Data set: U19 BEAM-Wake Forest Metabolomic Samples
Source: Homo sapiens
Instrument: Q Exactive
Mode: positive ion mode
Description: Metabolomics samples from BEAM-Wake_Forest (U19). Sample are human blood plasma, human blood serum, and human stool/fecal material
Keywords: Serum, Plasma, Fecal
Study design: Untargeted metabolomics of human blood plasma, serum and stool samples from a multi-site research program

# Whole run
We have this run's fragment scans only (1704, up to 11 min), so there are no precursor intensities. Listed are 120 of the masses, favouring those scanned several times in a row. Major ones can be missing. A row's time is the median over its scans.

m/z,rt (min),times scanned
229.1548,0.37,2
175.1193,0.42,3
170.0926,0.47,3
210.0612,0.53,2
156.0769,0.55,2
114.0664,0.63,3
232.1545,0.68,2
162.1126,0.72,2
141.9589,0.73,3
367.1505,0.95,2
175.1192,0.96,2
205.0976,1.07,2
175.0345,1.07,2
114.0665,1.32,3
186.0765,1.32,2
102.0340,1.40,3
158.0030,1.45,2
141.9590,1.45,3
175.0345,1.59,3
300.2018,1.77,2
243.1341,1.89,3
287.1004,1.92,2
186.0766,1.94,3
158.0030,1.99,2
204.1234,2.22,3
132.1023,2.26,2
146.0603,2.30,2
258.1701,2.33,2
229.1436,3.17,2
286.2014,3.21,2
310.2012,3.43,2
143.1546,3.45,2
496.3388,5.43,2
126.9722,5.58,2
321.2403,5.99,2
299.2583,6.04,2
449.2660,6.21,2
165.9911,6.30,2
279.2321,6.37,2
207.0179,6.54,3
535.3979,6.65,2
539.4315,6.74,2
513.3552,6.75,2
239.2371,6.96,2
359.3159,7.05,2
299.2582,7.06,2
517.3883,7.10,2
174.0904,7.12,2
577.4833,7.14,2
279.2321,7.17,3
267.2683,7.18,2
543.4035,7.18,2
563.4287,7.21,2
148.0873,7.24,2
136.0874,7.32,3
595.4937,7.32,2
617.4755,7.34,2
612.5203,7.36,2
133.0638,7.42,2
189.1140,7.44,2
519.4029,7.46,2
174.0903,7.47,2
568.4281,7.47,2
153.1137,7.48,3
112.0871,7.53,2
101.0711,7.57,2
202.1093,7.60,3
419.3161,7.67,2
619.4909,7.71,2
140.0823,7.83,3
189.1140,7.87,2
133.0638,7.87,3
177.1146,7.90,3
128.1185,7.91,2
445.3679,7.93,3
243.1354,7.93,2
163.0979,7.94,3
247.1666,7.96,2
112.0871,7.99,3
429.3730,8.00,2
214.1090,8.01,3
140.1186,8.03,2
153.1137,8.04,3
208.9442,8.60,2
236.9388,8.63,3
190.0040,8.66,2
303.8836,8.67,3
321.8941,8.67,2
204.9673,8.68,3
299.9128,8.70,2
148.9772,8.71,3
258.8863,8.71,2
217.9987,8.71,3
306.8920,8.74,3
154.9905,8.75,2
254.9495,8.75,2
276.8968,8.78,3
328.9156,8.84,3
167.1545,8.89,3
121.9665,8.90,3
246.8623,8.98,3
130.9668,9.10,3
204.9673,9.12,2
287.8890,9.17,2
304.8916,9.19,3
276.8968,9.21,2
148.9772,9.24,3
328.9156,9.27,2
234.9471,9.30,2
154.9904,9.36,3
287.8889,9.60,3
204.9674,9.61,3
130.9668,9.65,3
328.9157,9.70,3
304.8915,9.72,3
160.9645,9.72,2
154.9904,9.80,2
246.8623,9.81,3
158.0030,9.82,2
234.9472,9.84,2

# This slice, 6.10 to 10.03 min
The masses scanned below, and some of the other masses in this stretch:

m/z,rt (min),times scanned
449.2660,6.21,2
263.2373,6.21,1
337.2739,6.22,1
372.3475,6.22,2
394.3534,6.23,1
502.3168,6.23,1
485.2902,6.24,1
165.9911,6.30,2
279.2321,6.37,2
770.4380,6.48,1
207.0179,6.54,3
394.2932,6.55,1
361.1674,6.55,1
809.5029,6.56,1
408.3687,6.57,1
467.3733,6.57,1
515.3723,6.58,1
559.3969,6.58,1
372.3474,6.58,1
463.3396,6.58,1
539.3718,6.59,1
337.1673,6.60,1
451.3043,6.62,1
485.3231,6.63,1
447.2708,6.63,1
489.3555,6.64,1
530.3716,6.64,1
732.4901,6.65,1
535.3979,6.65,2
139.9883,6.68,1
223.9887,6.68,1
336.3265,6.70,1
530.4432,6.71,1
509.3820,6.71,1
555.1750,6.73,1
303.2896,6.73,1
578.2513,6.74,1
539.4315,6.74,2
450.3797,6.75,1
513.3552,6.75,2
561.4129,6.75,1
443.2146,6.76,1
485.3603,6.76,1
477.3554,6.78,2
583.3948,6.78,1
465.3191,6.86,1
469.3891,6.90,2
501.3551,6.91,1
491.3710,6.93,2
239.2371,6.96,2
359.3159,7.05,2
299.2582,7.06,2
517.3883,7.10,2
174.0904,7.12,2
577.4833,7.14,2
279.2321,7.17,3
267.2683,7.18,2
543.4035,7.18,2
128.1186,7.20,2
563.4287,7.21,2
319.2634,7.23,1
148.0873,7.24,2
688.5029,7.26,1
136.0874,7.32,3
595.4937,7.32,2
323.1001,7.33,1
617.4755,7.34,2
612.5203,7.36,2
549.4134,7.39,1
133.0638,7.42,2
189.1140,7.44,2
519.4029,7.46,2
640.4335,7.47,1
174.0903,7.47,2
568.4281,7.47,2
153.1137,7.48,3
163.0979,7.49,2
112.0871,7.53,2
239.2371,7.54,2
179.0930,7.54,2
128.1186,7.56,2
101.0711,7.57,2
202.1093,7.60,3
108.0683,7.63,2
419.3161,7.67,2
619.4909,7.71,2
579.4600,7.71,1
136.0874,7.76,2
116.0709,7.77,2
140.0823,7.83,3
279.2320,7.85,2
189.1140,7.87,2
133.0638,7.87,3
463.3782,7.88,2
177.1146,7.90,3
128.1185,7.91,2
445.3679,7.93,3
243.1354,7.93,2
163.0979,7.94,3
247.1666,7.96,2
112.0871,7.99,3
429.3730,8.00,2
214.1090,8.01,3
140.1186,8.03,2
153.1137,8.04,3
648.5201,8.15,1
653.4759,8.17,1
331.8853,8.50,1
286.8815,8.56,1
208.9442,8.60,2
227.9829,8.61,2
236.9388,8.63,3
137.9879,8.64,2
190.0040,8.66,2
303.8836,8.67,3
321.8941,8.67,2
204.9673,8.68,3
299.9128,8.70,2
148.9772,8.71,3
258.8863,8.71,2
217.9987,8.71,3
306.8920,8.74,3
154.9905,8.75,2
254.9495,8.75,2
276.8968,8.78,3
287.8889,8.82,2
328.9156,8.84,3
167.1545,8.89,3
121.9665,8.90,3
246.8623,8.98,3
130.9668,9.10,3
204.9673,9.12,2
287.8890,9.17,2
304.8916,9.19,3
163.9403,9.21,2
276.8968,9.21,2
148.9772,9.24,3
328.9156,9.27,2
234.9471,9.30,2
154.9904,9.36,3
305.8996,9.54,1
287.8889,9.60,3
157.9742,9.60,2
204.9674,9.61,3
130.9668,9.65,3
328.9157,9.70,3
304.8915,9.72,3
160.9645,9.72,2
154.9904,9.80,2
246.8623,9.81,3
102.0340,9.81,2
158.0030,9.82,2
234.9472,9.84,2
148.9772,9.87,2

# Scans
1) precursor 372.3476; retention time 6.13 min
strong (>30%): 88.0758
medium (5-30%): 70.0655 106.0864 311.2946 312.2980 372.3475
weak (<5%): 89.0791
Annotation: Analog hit: Lauryl diethanolamide | CCCCCCCCCCCC(=O)N(CCO)CCO | [M+H]+ | delta +84.0939 | +C6H12. Ion C22H46NO3+, neutral C22H45NO3. Reads as C6H12 more (longer chain). The scaffold is a hypothesis.
Assigned peaks: 372.3475 = C22H46NO3+ precursor; 311.2946 = C20H39O2+ (loss of C2H7NO); 106.0864 = C4H12NO2+; 88.0758 = C4H10NO+; 70.0655 = C4H8N+

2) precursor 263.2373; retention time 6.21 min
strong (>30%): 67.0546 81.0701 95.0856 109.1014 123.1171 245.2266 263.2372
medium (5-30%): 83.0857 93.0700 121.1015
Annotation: Ion formula C18H31O+; adduct and structure open. (p = 1.00). Class: Fatty Acyls.
Assigned peaks: 263.2372 = C18H31O+ precursor; 245.2266 = C18H29+ (loss of H2O); 123.1171 = C9H15+; 121.1015 = C9H13+; 109.1014 = C8H13+; 95.0856 = C7H11+; 93.0700 = C7H9+; 83.0857 = C6H11+; 81.0701 = C6H9+; 67.0546 = C5H7+

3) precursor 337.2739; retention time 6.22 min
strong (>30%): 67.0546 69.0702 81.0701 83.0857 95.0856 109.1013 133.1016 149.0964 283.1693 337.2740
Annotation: Tentatively the lipid MG 18:2 (C21H38O4, [M+H-H2O]+). (p = 0.55).
Assigned peaks: 337.2740 = C21H37O3+ precursor; 149.0964 = C10H13O+; 133.1016 = C10H13+; 109.1013 = C8H13+; 95.0856 = C7H11+; 83.0857 = C6H11+; 81.0701 = C6H9+; 69.0702 = C5H9+; 67.0546 = C5H7+

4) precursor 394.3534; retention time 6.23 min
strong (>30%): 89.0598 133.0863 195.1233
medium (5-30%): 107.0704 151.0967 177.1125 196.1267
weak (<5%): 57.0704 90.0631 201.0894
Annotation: C21H48NO5+; most likely C21H44O5 as [M+NH4]+. No structure assigned. (p = 0.98). Class: Organooxygen compounds.
Assigned peaks: 195.1233 = C8H19O5+; 151.0967 = C6H15O4+; 107.0704 = C4H11O3+
Candidates for C21H44O5 [M+NH4]+, with the chance of each: 13% 2-[2-[2-(2-tridecoxyethoxy)ethoxy]ethoxy]ethanol, CCCCCCCCCCCCCOCCOCCOCCOCCO; 6% 2-[2-[2-(2-tridecan-7-yloxyethoxy)ethoxy]ethoxy]ethanol, CCCCCCC(CCCCCC)OCCOCCOCCOCCO; 4% CCCCCCCCCCCC(C)OCCOCCOCCOCCO (in silico); 77% something else

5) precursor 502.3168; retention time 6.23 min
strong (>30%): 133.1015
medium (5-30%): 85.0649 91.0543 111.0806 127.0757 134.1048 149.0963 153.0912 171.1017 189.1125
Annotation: [M+NH4]+ of C29H40O6; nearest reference CCCc1ccc(C2OC(C(O)CO)C3OC(c4ccc(CCC)cc4)OC(CCC)C3O2)cc1, or a close isomer.
Assigned peaks: 189.1125 = C9H17O4+; 171.1017 = C9H15O3+; 153.0912 = C9H13O2+; 149.0963 = C10H13O+; 133.1015 = C10H13+; 91.0543 = C7H7+; 85.0649 = C5H9O+

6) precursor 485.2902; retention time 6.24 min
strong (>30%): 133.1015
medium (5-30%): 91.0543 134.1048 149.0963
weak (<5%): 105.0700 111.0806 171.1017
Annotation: Comes out with scan 5, and together they fit one molecule, C29H40O6, as [M+NH4]+ there and [M+H]+ here. [M+H]+ of C29H40O6; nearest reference CCCc1ccc(C2OC(C(O)CO)C3OC(c4ccc(CCC)cc4)OC(CCC)C3O2)cc1, or a close isomer. Belongs to Benzenoids > Benzene and substituted derivatives.
Assigned peaks: 149.0963 = C10H13O+; 133.1015 = C10H13+; 111.0806 = C7H11O+; 105.0700 = C8H9+; 91.0543 = C7H7+

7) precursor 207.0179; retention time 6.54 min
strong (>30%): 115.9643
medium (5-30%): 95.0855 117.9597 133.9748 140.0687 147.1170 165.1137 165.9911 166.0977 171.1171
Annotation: Reads as inorganic or metal-containing ion. A better scan would help confirm this. (p = 0.78)

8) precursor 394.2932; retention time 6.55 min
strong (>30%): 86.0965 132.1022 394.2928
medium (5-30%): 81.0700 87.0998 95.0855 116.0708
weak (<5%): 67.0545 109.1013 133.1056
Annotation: Tentative composition C21H41NNaO4+. This ion alone may not settle the call. (p = 0.60).
Assigned peaks: 394.2928 = C21H41NNaO4+ precursor; 132.1022 = C6H14NO2+; 116.0708 = C5H10NO2+; 95.0855 = C7H11+; 86.0965 = C5H12N+; 81.0700 = C6H9+; 67.0545 = C5H7+

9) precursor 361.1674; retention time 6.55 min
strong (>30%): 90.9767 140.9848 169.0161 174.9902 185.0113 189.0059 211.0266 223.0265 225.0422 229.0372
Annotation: Reads as metal adduct ion. (p = 0.87)

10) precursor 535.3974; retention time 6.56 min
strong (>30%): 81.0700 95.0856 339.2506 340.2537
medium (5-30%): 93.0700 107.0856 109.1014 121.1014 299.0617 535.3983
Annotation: Low-mass fragments fit 121.1014 C9H13+, 109.1014 C8H13+, 107.0856 C8H11+, 95.0856 C7H11+, 93.0700 C7H9+, 81.0700 C6H9+.

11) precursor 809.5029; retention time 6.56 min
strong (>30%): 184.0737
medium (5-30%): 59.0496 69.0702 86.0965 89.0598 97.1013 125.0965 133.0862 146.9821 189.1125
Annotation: Low-mass fragments fit 133.0862 C6H13O3+, 125.0965 C8H13O+, 97.1013 C7H13+, 89.0598 C4H9O2+, 86.0965 C5H12N+, 69.0702 C5H9+, 59.0496 C3H7O+.

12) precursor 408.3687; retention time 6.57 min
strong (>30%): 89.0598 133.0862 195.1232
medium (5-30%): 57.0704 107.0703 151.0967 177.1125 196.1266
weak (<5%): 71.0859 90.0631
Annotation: [M+NH4]+ of C22H46O5; a weak lead is 2-[2-[2-(2-tetradecoxyethoxy)ethoxy]ethoxy]ethanol, CCCCCCCCCCCCCCOCCOCCOCCOCCO or something close to it. (p = 0.63). Class: Organooxygen compounds.
Assigned peaks: 195.1232 = C8H19O5+; 151.0967 = C6H15O4+; 107.0703 = C4H11O3+; 71.0859 = C5H11+; 57.0704 = C4H9+

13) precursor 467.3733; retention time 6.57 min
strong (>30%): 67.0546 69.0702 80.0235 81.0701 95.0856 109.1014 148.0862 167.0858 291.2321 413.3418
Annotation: Ion formula C28H51O5+; adduct and structure open. (p = 0.99).
Assigned peaks: 413.3418 = C28H45O2+ (loss of 3 H2O); 291.2321 = C19H31O2+; 167.0858 = C13H11+; 109.1014 = C8H13+; 95.0856 = C7H11+; 81.0701 = C6H9+; 69.0702 = C5H9+; 67.0546 = C5H7+

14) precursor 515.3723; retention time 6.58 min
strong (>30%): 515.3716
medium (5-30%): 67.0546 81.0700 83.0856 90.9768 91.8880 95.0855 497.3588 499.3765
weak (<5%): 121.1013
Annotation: Low-mass fragments fit 121.1013 C9H13+, 95.0855 C7H11+, 83.0856 C6H11+, 81.0700 C6H9+, 67.0546 C5H7+.

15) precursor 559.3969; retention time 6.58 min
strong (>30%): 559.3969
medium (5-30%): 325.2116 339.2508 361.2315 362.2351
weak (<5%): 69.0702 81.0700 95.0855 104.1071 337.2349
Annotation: Low-mass fragments fit 104.1071 C5H14NO+, 95.0855 C7H11+, 81.0700 C6H9+, 69.0702 C5H9+.

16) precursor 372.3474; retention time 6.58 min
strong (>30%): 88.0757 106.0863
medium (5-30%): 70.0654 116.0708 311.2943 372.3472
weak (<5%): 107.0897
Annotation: [M+H]+ of C22H45NO3; probably N,N-bis(2-hydroxyethyl)octadecanamide, CCCCCCCCCCCCCCCCCC(=O)N(CCO)CCO or a near isomer. (p = 0.77). Class: Fatty Acyls.
Assigned peaks: 372.3472 = C22H46NO3+ precursor; 311.2943 = C20H39O2+ (loss of C2H7NO); 116.0708 = C5H10NO2+; 106.0863 = C4H12NO2+; 88.0757 = C4H10NO+; 70.0654 = C4H8N+

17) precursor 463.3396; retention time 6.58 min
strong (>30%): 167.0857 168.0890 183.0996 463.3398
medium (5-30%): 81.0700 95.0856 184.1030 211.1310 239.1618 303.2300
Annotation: Low-mass fragments fit 95.0856 C7H11+, 81.0700 C6H9+.

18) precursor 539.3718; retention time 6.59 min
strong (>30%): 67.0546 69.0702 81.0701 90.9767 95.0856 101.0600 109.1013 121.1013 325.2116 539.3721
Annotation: Candidate ion formulas, none certain: C34H51O5+, score 0.17. Low-mass fragments fit 121.1013 C9H13+, 109.1013 C8H13+, 101.0600 C5H9O2+, 95.0856 C7H11+, 81.0701 C6H9+, 69.0702 C5H9+, 67.0546 C5H7+.

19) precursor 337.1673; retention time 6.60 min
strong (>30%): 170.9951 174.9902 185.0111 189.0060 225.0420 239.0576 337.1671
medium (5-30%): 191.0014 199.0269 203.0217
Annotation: Reads as metal adduct ion. (p = 0.88)

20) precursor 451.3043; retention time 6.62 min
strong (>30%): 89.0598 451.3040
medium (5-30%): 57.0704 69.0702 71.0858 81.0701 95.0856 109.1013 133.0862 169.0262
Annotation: Low-mass fragments fit 133.0862 C6H13O3+, 109.1013 C8H13+, 95.0856 C7H11+, 89.0598 C4H9O2+, 81.0701 C6H9+, 71.0858 C5H11+, 69.0702 C5H9+, 57.0704 C4H9+.

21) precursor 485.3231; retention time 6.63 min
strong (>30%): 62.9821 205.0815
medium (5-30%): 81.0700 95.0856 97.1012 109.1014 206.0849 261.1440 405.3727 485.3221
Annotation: Low-mass fragments fit 109.1014 C8H13+, 97.1012 C7H13+, 95.0856 C7H11+, 81.0700 C6H9+.

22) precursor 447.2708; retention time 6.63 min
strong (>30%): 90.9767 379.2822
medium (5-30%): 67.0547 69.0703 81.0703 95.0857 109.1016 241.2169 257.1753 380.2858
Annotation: Low-mass fragments fit 109.1016 C8H13+, 95.0857 C7H11+, 81.0703 C6H9+, 69.0703 C5H9+, 67.0547 C5H7+.

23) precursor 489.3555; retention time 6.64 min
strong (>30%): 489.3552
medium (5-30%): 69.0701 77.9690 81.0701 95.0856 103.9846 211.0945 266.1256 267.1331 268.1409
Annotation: Ion formula C28H50NaO5+; adduct and structure open. This ion alone may not settle the call.

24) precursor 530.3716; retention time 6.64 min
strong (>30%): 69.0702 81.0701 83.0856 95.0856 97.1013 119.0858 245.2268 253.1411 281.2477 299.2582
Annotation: Low-mass fragments fit 119.0858 C9H11+, 97.1013 C7H13+, 95.0856 C7H11+, 83.0856 C6H11+, 81.0701 C6H9+, 69.0702 C5H9+.

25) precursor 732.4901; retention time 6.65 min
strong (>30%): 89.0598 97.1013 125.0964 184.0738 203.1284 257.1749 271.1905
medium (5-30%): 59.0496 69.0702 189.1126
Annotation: Candidate ion formulas, none certain: C38H70NO12+, score 0.72. Assuming C38H70NO12+: fragments: 271.1905 C15H27O4+, 257.1749 C14H25O4+, 203.1284 C10H19O4+, 189.1126 C9H17O4+, 125.0964 C8H13O+, 97.1013 C7H13+, 89.0598 C4H9O2+, 69.0702 C5H9+, 59.0496 C3H7O+.

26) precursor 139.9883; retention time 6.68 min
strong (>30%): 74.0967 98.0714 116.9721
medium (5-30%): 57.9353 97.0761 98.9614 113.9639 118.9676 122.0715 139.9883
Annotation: Reads as inorganic or metal-containing ion. A better scan would help confirm this. (p = 0.78)

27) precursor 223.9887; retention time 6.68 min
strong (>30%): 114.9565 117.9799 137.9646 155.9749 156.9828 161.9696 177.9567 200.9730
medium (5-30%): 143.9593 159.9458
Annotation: Reads as inorganic or metal-containing ion. (p = 0.65)

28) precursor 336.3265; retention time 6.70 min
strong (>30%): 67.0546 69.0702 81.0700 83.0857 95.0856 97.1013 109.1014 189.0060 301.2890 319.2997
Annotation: Tentatively the lipid FA 22:2 amide (C22H41NO, [M+H]+). (p = 0.90).
Assigned peaks: 319.2997 = C22H39O+ (loss of NH3); 301.2890 = C22H37+ (loss of H2O + NH3); 109.1014 = C8H13+; 97.1013 = C7H13+; 95.0856 = C7H11+; 83.0857 = C6H11+; 81.0700 = C6H9+; 69.0702 = C5H9+; 67.0546 = C5H7+

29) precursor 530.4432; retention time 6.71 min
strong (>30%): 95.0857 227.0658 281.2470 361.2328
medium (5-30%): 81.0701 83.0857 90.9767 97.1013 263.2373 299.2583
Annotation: Tentative composition C30H60NO6+. A better scan would help confirm this. (p = 0.60).
Assigned peaks: 299.2583 = C18H35O3+; 281.2470 = C18H33O2+; 263.2373 = C18H31O+; 97.1013 = C7H13+; 95.0857 = C7H11+; 83.0857 = C6H11+; 81.0701 = C6H9+

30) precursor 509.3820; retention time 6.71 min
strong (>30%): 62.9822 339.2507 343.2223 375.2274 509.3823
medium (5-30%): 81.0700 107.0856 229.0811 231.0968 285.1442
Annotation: Ion formula C28H54NaO6+; adduct and structure open. This ion alone may not settle the call. Some main peaks are unassigned, so the spectrum may be mixed.

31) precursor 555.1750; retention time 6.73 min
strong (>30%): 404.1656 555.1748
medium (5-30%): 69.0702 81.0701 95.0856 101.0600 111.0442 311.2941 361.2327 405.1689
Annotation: Low-mass fragments fit 111.0442 C6H7O2+, 101.0600 C5H9O2+, 95.0856 C7H11+, 81.0701 C6H9+, 69.0702 C5H9+.

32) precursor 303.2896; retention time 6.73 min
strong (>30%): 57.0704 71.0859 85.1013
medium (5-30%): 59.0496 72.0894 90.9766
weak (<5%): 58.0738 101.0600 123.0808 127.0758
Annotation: [M+H]+ of C18H38O3; a weak lead is 1-(1-dodecoxypropan-2-yloxy)propan-2-ol, CCCCCCCCCCCCOCC(C)OCC(C)O or something close to it. (p = 0.52). Class: Organooxygen compounds.
Assigned peaks: 85.1013 = C6H13+; 71.0859 = C5H11+; 59.0496 = C3H7O+; 57.0704 = C4H9+

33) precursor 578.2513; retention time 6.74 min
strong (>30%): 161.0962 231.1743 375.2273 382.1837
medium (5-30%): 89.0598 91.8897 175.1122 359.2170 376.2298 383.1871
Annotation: Low-mass fragments fit 89.0598 C4H9O2+.

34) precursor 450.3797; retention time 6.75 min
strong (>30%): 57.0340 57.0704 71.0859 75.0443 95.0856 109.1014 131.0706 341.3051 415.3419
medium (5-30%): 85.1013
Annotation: [M+NH4]+ of C24H48O6; a weak lead is 3-(2,3-Dihydroxypropoxy)-2-hydroxypropyl stearate, CCCCCCCCCCCCCCCCCC(=O)OCC(O)COCC(O)CO or something close to it. (p = 0.53). Class: Glycerolipids.
Assigned peaks: 415.3419 = C24H47O5+ (loss of H2O + NH3); 341.3051 = C21H41O3+; 131.0706 = C6H11O3+; 109.1014 = C8H13+; 95.0856 = C7H11+; 85.1013 = C6H13+; 75.0443 = C3H7O2+; 71.0859 = C5H11+; 57.0704 = C4H9+; 57.0340 = C3H5O+

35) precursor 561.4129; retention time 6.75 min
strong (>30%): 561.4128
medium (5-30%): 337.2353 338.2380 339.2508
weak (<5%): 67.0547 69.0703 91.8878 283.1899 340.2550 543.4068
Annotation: Tentative composition C32H58NaO6+. A better scan would help confirm this. (p = 0.74).
Assigned peaks: 561.4128 = C32H58NaO6+ precursor; 339.2508 = C18H36NaO4+; 337.2353 = C18H34NaO4+; 283.1899 = C16H27O4+; 69.0703 = C5H9+; 67.0547 = C5H7+

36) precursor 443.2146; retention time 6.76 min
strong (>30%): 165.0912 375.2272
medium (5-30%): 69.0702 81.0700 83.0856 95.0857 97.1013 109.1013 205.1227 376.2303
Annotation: Low-mass fragments fit 109.1013 C8H13+, 97.1013 C7H13+, 95.0857 C7H11+, 83.0856 C6H11+, 81.0700 C6H9+, 69.0702 C5H9+.

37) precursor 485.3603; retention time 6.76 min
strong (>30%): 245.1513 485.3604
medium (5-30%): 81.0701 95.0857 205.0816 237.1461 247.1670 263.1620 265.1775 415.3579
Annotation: [M+Na]+ of C29H50O4; a weak lead is Cc1c(C)c2c(c(C)c1O)CCC(C)(CCCC(C)CCCC(C)(O)CCCC(C)(C)O)O2 or something close to it. This ion alone may not settle the call. (p = 0.50).
Assigned peaks: 485.3604 = C29H50NaO4+ precursor; 415.3579 = C28H47O2+ (loss of CH3NaO2); 265.1775 = C14H26NaO3+; 263.1620 = C14H24NaO3+; 247.1670 = C14H24NaO2+; 245.1513 = C14H22NaO2+; 237.1461 = C12H22NaO3+; 95.0857 = C7H11+; 81.0701 = C6H9+

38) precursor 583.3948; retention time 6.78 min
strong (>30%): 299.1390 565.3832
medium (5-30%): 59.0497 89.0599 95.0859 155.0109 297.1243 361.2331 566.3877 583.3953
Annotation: Low-mass fragments fit 95.0859 C7H11+, 89.0599 C4H9O2+, 59.0497 C3H7O+.

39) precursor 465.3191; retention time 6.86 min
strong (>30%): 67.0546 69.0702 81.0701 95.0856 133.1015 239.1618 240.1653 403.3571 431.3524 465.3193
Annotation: Low-mass fragments fit 133.1015 C10H13+, 95.0856 C7H11+, 81.0701 C6H9+, 69.0702 C5H9+, 67.0546 C5H7+.

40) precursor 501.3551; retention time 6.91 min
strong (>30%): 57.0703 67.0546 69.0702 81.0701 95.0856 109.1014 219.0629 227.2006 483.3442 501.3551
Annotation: Candidate ion formulas, none certain: C29H50NaO5+, score 0.32. Losses from the precursor: H2O to 483.3442. Low-mass fragments fit 109.1014 C8H13+, 95.0856 C7H11+, 81.0701 C6H9+, 69.0702 C5H9+, 67.0546 C5H7+, 57.0703 C4H9+.

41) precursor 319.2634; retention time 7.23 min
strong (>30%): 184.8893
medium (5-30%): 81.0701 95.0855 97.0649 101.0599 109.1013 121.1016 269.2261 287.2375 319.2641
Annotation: Ion formula C21H35O2+; adduct and structure open. (p = 0.98).
Assigned peaks: 319.2641 = C21H35O2+ precursor; 287.2375 = C20H31O+ (loss of CH4O); 269.2261 = C20H29+; 121.1016 = C9H13+; 109.1013 = C8H13+; 101.0599 = C5H9O2+; 97.0649 = C6H9O+; 95.0855 = C7H11+; 81.0701 = C6H9+

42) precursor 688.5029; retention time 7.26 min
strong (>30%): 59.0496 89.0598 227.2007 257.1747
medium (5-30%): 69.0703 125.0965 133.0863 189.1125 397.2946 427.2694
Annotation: Low-mass fragments fit 133.0863 C6H13O3+, 125.0965 C8H13O+, 89.0598 C4H9O2+, 69.0703 C5H9+, 59.0496 C3H7O+.

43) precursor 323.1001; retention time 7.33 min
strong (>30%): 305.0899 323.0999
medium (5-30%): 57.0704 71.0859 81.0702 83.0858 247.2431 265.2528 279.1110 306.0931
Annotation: Candidate ion formulas, none certain: C11H20N2O7P+, score 0.56; C16H16N2NaO4+, score 0.38. If right, neutral C11H19N2O7P, [M+H]+. Assuming C11H20N2O7P+: peaks explained: 305.0899 C11H18N2O6P+, 279.1110 C10H20N2O5P+, 83.0858 C6H11+, 81.0702 C6H9+, 71.0859 C5H11+, 57.0704 C4H9+. Losses from the precursor: H2O to 305.0899, CO2 to 279.1110.

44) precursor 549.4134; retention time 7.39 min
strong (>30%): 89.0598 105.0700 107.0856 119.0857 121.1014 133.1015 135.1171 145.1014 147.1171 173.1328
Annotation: Low-mass fragments fit 173.1328 C13H17+, 147.1171 C11H15+, 145.1014 C11H13+, 135.1171 C10H15+, 133.1015 C10H13+, 121.1014 C9H13+, 119.0857 C9H11+, 107.0856 C8H11+, 105.0700 C8H9+, 89.0598 C4H9O2+.

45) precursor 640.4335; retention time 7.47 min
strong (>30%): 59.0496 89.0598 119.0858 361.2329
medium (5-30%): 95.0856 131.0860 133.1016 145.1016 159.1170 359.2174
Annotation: Low-mass fragments fit 159.1170 C12H15+, 145.1016 C11H13+, 133.1016 C10H13+, 131.0860 C10H11+, 119.0858 C9H11+, 95.0856 C7H11+, 89.0598 C4H9O2+, 59.0496 C3H7O+.

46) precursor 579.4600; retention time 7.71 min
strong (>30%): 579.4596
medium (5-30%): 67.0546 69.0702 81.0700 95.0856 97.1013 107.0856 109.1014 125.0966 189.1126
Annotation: Candidate ion formulas, none certain: C33H64NaO6+, score 0.10. Low-mass fragments fit 125.0966 C8H13O+, 109.1014 C8H13+, 107.0856 C8H11+, 97.1013 C7H13+, 95.0856 C7H11+, 81.0700 C6H9+, 69.0702 C5H9+, 67.0546 C5H7+.

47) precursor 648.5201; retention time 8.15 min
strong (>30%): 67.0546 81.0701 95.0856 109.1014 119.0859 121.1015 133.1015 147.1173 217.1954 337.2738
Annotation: Tentative composition C39H70NO6+.
Assigned peaks: 337.2738 = C21H37O3+; 217.1954 = C16H25+; 147.1173 = C11H15+; 133.1015 = C10H13+; 121.1015 = C9H13+; 119.0859 = C9H11+; 109.1014 = C8H13+; 95.0856 = C7H11+; 81.0701 = C6H9+; 67.0546 = C5H7+

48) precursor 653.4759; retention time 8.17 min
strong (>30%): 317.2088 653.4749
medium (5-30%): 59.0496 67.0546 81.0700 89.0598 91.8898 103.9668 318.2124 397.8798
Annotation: Tentative composition C39H66NaO6+.
Assigned peaks: 653.4749 = C39H66NaO6+ precursor; 317.2088 = C18H30NaO3+; 81.0700 = C6H9+; 67.0546 = C5H7+; 59.0496 = C3H7O+

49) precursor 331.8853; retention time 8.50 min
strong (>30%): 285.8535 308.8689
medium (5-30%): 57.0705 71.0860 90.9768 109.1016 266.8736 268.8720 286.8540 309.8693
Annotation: Reads as inorganic or metal-containing ion. (p = 0.65)

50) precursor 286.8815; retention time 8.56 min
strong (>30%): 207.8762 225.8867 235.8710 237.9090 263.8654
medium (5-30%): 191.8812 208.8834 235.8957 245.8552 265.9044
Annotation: Reads as inorganic or metal-containing ion. (p = 0.65)

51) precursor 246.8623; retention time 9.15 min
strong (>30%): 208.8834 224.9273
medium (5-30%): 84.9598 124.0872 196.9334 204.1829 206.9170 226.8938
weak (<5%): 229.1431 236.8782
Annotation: Reads as inorganic or metal-containing ion. (p = 0.80)

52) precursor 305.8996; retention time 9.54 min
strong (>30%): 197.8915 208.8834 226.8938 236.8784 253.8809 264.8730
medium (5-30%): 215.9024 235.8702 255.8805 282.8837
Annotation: Reads as inorganic or metal-containing ion. (p = 0.80)

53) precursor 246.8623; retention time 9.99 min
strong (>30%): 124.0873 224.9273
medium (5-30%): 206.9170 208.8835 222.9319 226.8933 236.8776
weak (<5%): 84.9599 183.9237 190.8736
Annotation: Reads as inorganic or metal-containing ion. (p = 0.80)

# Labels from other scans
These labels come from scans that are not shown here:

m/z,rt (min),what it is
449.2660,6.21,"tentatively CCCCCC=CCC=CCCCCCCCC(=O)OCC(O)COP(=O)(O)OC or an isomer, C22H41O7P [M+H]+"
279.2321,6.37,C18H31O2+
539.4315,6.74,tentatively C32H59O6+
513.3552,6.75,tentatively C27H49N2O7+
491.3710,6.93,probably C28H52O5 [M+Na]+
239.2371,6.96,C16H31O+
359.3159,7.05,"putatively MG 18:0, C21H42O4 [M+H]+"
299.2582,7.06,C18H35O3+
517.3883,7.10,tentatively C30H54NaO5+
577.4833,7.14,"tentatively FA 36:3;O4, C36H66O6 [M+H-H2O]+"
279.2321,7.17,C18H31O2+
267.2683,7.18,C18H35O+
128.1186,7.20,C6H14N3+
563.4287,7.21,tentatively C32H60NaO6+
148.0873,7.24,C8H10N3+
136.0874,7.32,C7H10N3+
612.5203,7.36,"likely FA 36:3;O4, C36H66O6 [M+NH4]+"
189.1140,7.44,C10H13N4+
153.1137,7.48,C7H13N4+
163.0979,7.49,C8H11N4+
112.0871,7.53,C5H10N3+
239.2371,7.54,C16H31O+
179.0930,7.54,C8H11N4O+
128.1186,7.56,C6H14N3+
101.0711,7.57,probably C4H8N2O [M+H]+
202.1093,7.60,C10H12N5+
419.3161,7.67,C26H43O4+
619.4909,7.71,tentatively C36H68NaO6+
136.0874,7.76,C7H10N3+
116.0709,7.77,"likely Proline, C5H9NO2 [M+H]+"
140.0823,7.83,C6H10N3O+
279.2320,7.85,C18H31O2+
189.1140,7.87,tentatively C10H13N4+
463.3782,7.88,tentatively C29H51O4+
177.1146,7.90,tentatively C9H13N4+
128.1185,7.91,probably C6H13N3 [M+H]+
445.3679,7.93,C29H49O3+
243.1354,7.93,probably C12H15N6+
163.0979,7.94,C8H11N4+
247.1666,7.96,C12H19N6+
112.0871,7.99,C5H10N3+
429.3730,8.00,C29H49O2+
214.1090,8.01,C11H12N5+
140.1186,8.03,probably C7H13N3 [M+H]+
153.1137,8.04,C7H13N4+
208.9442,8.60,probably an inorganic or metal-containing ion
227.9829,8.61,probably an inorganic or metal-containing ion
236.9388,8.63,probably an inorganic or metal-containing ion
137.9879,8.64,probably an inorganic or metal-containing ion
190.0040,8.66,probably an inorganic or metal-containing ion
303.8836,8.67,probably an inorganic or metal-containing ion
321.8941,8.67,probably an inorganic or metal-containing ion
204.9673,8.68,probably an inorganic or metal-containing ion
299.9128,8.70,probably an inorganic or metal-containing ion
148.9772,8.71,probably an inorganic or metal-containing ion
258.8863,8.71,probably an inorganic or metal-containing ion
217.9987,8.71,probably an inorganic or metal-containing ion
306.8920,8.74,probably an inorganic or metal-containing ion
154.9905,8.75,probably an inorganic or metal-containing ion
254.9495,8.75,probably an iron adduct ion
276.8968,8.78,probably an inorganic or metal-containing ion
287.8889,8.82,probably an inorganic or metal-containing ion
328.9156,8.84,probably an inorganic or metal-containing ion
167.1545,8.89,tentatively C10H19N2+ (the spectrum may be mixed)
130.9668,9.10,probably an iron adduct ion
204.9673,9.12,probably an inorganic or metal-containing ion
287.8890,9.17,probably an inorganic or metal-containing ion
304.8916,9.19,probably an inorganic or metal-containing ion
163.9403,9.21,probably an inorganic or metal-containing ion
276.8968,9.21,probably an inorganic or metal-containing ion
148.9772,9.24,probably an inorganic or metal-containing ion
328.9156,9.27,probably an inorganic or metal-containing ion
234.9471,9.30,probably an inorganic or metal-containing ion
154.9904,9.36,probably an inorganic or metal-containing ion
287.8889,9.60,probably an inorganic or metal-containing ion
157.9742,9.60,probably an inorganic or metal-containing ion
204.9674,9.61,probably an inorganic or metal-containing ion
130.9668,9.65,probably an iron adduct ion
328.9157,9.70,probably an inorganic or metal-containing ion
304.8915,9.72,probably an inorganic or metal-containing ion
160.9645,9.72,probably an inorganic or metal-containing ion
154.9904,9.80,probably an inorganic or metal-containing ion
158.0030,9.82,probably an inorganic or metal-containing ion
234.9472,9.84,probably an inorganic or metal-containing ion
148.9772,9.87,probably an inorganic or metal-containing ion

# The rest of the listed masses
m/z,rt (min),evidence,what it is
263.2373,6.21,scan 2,C18H31O+
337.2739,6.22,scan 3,"tentatively MG 18:2, C21H38O4 [M+H-H2O]+"
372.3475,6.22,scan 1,probably C22H45NO3 [M+H]+
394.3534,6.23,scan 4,probably C21H44O5 [M+NH4]+
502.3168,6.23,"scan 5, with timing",probably [M+NH4]+ of the molecule that gives 485.2902 (C29H40O6)
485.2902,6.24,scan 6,"tentatively CCCc1ccc(C2OC(C(O)CO)C3OC(c4ccc(CCC)cc4)OC(CCC)C3O2)cc1 or an isomer, C29H40O6 [M+H]+"
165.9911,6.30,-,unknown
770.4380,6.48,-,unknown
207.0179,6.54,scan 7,probably an inorganic or metal-containing ion
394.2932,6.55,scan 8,tentatively C21H41NNaO4+
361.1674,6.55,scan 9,probably a metal adduct ion
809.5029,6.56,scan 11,unknown
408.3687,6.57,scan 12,"tentatively 2-[2-[2-(2-tetradecoxyethoxy)ethoxy]ethoxy]ethanol or an isomer, C22H46O5 [M+NH4]+, usually a lab contaminant"
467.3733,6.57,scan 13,C28H51O5+
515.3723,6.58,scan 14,unknown
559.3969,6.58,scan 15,unknown
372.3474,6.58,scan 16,"likely N,N-bis(2-hydroxyethyl)octadecanamide or an isomer, C22H45NO3 [M+H]+, usually a lab contaminant"
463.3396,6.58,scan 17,unknown
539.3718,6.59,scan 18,unknown
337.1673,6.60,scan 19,probably a metal adduct ion
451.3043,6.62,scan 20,unknown
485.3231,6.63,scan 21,unknown
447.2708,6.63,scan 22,unknown
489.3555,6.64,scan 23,probably C28H50NaO5+
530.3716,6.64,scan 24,unknown
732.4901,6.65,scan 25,unknown
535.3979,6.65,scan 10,unknown
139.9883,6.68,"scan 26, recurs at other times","probably an inorganic or metal-containing ion (perhaps background, or a peak's tail)"
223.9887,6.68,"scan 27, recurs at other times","probably an inorganic or metal-containing ion (perhaps background, or a peak's tail)"
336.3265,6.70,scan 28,"tentatively FA 22:2 amide, C22H41NO [M+H]+, usually a lab contaminant"
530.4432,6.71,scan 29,tentatively C30H60NO6+
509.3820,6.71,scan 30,probably C28H54NaO6+ (the spectrum may be mixed)
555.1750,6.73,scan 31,unknown
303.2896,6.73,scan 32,"tentatively 1-(1-dodecoxypropan-2-yloxy)propan-2-ol or an isomer, C18H38O3 [M+H]+, usually a lab contaminant"
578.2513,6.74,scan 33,unknown
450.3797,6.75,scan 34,"tentatively 3-(2,3-Dihydroxypropoxy)-2-hydroxypropyl stearate or an isomer, C24H48O6 [M+NH4]+, usually a lab contaminant"
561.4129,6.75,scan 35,tentatively C32H58NaO6+
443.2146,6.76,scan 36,unknown
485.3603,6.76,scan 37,"tentatively Cc1c(C)c2c(c(C)c1O)CCC(C)(CCCC(C)CCCC(C)(O)CCCC(C)(C)O)O2 or an isomer, C29H50O4 [M+Na]+"
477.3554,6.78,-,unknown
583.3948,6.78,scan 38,unknown
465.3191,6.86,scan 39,unknown
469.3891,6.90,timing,probably [M+H]+ of the molecule that gives 491.3710 (C28H52O5)
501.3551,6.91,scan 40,unknown
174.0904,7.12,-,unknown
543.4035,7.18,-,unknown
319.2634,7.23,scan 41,C21H35O2+
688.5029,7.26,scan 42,unknown
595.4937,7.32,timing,probably [M+H]+ of the molecule that gives 612.5203 (likely FA 36:3;O4)
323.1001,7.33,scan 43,unknown
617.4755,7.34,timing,probably [M+Na]+ of the molecule that gives 612.5203 (likely FA 36:3;O4)
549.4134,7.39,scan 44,unknown
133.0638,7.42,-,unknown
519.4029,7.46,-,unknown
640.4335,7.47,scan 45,unknown
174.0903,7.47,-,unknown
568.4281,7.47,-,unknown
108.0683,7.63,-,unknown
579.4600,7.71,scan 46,unknown
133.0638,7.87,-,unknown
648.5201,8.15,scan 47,tentatively C39H70NO6+
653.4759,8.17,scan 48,tentatively C39H66NaO6+
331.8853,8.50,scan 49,probably an inorganic or metal-containing ion
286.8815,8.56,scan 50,probably an inorganic or metal-containing ion
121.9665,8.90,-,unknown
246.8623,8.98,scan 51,probably an inorganic or metal-containing ion
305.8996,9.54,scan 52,probably an inorganic or metal-containing ion
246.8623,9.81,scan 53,probably an inorganic or metal-containing ion
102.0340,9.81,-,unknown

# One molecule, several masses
- At 6.24 min, 2 masses probably come from one molecule, tentatively CCCc1ccc(C2OC(C(O)CO)C3OC(c4ccc(CCC)cc4)OC(CCC)C3O2)cc1 or an isomer (C29H40O6): 485.2902 [M+H]+ and 502.3168 [M+NH4]+.
- At 6.93 min, 2 masses probably come from one molecule, C28H52O5: 491.3710 [M+Na]+ and 469.3891 [M+H]+.
- At 7.36 min, 3 masses probably come from one molecule, likely FA 36:3;O4 (C36H66O6): 612.5203 [M+NH4]+, 595.4937 [M+H]+ and 617.4755 [M+Na]+.